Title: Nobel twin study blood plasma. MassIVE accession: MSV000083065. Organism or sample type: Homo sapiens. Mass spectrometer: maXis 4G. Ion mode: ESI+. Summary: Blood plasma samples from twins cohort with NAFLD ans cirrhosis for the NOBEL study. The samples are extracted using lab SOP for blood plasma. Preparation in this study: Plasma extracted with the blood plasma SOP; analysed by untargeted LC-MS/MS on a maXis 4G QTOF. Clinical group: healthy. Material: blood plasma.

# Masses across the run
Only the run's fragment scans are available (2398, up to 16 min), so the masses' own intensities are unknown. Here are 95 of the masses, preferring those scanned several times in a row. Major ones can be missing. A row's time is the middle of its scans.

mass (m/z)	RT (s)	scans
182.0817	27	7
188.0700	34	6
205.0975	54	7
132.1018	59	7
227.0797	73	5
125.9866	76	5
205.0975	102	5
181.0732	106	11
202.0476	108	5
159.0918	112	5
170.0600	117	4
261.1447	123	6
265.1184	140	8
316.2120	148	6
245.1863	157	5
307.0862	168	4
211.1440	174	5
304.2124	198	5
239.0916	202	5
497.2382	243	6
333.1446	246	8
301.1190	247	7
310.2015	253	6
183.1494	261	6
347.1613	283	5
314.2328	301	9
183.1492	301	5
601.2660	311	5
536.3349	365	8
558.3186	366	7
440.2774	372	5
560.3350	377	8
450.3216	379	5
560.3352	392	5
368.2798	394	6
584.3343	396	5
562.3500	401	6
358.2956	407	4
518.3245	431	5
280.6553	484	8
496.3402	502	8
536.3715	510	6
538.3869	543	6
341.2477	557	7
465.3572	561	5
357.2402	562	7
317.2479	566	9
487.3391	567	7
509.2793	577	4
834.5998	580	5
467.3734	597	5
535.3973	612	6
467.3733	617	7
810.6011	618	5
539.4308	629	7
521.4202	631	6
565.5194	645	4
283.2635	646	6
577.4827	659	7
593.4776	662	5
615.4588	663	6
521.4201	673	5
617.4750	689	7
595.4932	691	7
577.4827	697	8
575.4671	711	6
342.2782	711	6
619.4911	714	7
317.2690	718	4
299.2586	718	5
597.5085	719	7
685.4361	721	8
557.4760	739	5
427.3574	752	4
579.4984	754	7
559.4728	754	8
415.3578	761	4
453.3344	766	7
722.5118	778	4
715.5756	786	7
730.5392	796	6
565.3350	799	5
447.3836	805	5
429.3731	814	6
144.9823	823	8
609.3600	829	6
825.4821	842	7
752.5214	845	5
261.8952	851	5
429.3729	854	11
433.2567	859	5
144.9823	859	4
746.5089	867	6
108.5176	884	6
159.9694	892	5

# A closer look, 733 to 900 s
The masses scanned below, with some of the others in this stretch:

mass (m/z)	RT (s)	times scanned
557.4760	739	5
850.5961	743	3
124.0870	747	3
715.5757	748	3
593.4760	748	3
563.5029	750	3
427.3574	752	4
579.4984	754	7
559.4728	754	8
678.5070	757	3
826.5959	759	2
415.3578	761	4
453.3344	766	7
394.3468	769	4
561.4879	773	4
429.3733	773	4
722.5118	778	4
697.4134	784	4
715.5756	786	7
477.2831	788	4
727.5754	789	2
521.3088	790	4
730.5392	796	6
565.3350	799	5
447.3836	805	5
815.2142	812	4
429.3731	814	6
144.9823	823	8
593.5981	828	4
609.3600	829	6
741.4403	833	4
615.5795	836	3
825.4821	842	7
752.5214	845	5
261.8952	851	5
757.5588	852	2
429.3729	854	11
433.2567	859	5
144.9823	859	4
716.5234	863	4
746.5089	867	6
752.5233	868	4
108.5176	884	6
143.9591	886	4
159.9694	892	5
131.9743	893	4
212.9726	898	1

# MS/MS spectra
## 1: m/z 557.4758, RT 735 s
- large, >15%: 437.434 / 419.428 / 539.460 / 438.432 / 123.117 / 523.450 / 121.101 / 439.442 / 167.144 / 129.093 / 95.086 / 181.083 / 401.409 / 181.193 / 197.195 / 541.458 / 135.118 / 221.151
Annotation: By mass alone: 123.117 C9H15+, 121.101 C9H13+, 95.086 C7H11+.

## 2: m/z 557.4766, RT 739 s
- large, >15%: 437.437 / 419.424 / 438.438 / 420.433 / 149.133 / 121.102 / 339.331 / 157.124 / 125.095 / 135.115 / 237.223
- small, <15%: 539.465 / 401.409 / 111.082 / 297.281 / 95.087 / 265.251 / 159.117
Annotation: Precursor loses H2O to 539.465. By mass alone: 159.117 C12H15+, 149.133 C11H17+.

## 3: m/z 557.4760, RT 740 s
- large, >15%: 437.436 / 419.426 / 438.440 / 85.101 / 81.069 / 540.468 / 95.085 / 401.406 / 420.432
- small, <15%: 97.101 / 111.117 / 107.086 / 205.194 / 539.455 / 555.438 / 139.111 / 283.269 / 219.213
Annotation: By mass alone: 111.117 C8H15+, 107.086 C8H11+, 95.085 C7H11+, 85.101 C6H13+.

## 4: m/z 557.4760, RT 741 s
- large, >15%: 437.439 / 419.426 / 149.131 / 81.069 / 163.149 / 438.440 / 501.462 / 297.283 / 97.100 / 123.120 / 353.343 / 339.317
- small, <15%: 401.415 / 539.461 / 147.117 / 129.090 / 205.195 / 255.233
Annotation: By mass alone: 147.117 C11H15+.

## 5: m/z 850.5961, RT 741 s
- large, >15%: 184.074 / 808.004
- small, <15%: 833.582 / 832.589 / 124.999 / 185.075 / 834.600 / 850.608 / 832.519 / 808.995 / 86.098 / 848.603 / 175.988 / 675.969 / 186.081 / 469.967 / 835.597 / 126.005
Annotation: A weak lead: PC 40:6;O, C48H84NO9P, [M+H]+. This scan alone may not settle the call.
Annotated peaks:
  124.999 C2H6O4P+
  184.074 C5H15NO4P+
  832.589 C48H83NO8P+ loss of H2O

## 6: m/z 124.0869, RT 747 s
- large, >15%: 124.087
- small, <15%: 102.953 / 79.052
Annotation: Ion formula probably C6H10N3+. This scan alone may not settle the call.

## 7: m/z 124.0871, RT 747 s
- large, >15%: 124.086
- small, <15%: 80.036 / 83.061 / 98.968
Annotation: The ion is C6H10N3+.
Annotated peaks:
  80.036 C4H4N2+•
  83.061 C4H7N2+ loss of C2H3N
  124.086 C6H10N3+ (precursor)

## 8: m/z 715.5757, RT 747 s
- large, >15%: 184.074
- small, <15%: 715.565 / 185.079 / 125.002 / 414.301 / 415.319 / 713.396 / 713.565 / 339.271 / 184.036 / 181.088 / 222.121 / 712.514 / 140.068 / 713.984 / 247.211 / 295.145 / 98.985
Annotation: [M+H]+ of SM 35:2;O2, C40H79N2O6P (rule-based lipid annotation).
Annotated peaks:
  184.074 C5H15NO4P+

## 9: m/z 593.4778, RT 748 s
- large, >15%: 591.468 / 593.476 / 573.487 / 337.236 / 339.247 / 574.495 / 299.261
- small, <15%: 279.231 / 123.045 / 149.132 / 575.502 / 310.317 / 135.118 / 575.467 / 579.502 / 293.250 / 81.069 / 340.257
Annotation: Ion formula probably C36H65O6+. Some main peaks are unassigned, so the spectrum may be mixed.

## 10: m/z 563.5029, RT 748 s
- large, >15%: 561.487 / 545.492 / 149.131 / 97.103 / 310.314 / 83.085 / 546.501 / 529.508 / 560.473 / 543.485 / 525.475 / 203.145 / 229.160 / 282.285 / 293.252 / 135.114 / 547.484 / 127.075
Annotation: The ion is C36H67O4+. Some main peaks are unassigned, so the spectrum may be mixed.

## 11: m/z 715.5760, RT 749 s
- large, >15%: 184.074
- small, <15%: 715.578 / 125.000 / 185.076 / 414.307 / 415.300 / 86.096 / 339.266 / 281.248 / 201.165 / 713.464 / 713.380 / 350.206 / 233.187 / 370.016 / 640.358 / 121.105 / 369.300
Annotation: Lipid: SM 35:2;O2 (C40H79N2O6P, [M+H]+).
Annotated peaks:
  125.000 C2H6O4P+
  184.074 C5H15NO4P+
  715.578 C40H80N2O6P+ (precursor)

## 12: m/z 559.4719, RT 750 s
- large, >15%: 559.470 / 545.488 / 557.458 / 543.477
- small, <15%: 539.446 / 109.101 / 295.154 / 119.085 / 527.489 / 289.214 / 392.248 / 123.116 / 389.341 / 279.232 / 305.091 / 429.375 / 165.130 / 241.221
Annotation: Ion formula probably C36H63O4+.

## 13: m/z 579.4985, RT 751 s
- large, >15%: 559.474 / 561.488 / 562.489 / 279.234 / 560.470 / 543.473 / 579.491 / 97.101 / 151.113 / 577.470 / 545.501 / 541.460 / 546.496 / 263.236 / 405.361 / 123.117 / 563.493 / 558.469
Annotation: The ion is C36H67O5+.

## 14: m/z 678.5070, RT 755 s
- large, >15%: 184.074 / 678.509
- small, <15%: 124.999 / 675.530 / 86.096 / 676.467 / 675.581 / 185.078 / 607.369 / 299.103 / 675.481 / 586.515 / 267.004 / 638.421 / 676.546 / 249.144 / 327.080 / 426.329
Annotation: Lipid: PC 28:0 (C36H72NO8P, [M+H]+).
Annotated peaks:
  124.999 C2H6O4P+
  184.074 C5H15NO4P+
  678.509 C36H73NO8P+ (precursor)

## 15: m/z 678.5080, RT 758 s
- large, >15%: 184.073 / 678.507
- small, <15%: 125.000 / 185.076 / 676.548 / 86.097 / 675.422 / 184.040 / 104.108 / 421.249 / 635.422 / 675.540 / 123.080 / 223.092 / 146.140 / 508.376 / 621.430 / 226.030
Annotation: [M+H]+ of PC 28:0, C36H72NO8P (rule-based lipid annotation).
Annotated peaks:
  125.000 C2H6O4P+
  184.073 C5H15NO4P+
  678.507 C36H73NO8P+ (precursor)

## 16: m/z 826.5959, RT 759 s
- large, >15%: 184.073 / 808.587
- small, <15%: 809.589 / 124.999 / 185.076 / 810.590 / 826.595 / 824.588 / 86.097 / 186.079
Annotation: Lipid PC 38:4;O (C46H84NO9P, [M+H]+); chains and positions are not fixed.
Annotated peaks:
  124.999 C2H6O4P+
  184.073 C5H15NO4P+
  808.587 C46H83NO8P+ loss of H2O

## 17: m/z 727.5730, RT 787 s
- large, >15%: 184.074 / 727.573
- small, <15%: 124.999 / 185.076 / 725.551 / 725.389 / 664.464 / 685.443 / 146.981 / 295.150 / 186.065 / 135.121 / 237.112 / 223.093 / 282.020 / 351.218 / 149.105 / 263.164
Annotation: Ion C41H80N2O6P+, likely [M+H]+ of C41H79N2O6P; structure open.
Annotated peaks:
  124.999 C2H6O4P+
  184.074 C5H15NO4P+
  727.573 C41H80N2O6P+ (precursor)

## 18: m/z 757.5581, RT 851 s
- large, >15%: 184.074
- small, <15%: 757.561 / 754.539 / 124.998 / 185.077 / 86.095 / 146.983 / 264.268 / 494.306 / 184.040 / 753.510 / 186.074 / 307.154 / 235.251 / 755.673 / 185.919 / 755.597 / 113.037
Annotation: Likely the lipid PC 34:3 (C42H78NO8P, [M+H]+). What was isolated is the M+1 isotope of that ion.

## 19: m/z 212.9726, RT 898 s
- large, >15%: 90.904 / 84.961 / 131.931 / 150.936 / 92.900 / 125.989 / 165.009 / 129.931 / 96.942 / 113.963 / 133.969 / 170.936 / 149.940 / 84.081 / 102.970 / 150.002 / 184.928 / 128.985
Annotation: Likely inorganic or metal-containing ion.

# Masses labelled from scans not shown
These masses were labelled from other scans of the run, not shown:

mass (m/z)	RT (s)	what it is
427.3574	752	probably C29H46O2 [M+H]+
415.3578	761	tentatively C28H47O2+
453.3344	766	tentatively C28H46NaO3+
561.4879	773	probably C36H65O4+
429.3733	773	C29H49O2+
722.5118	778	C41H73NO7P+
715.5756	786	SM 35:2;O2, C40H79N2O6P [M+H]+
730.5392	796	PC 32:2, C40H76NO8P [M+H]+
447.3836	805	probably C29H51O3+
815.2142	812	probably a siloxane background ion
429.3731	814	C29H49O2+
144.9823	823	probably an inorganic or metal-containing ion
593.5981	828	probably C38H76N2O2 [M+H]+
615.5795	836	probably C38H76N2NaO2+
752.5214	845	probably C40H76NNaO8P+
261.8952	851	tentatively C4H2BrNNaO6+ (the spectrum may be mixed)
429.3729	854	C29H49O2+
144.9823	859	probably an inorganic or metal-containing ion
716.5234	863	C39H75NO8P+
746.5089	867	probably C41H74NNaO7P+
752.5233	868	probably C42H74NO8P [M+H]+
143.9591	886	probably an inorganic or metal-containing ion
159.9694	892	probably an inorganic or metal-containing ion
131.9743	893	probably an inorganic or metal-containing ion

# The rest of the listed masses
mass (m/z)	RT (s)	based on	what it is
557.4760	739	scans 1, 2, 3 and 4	not assigned
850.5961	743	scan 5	tentatively PC 40:6;O, C48H84NO9P [M+H]+
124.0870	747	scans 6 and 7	tentatively C6H10N3+
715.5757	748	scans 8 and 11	SM 35:2;O2, C40H79N2O6P [M+H]+
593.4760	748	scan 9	tentatively C36H65O6+ (the spectrum may be mixed)
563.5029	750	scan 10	probably C36H67O4+ (the spectrum may be mixed)
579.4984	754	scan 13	probably C36H67O5+
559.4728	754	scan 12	tentatively C36H63O4+
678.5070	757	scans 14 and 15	PC 28:0, C36H72NO8P [M+H]+
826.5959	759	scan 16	PC 38:4;O, C46H84NO9P [M+H]+
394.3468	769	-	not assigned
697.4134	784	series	likely a PEG-type polymer or detergent, in a series 44.026 Da apart in neutral mass
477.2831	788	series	likely a PEG-type polymer or detergent, in a series 44.026 Da apart in neutral mass
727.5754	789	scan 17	probably C41H79N2O6P [M+H]+
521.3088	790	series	likely a PEG-type polymer or detergent, in a series 44.026 Da apart in neutral mass
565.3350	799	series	likely a PEG-type polymer or detergent, in a series 44.026 Da apart in neutral mass
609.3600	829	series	likely a PEG-type polymer or detergent, in a series 44.026 Da apart in neutral mass
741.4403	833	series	likely a PEG-type polymer or detergent, in a series 44.026 Da apart in neutral mass
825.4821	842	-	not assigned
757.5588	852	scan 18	perhaps an isotope peak of C42H79NO8P+
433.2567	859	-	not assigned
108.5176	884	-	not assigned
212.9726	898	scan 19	probably an inorganic or metal-containing ion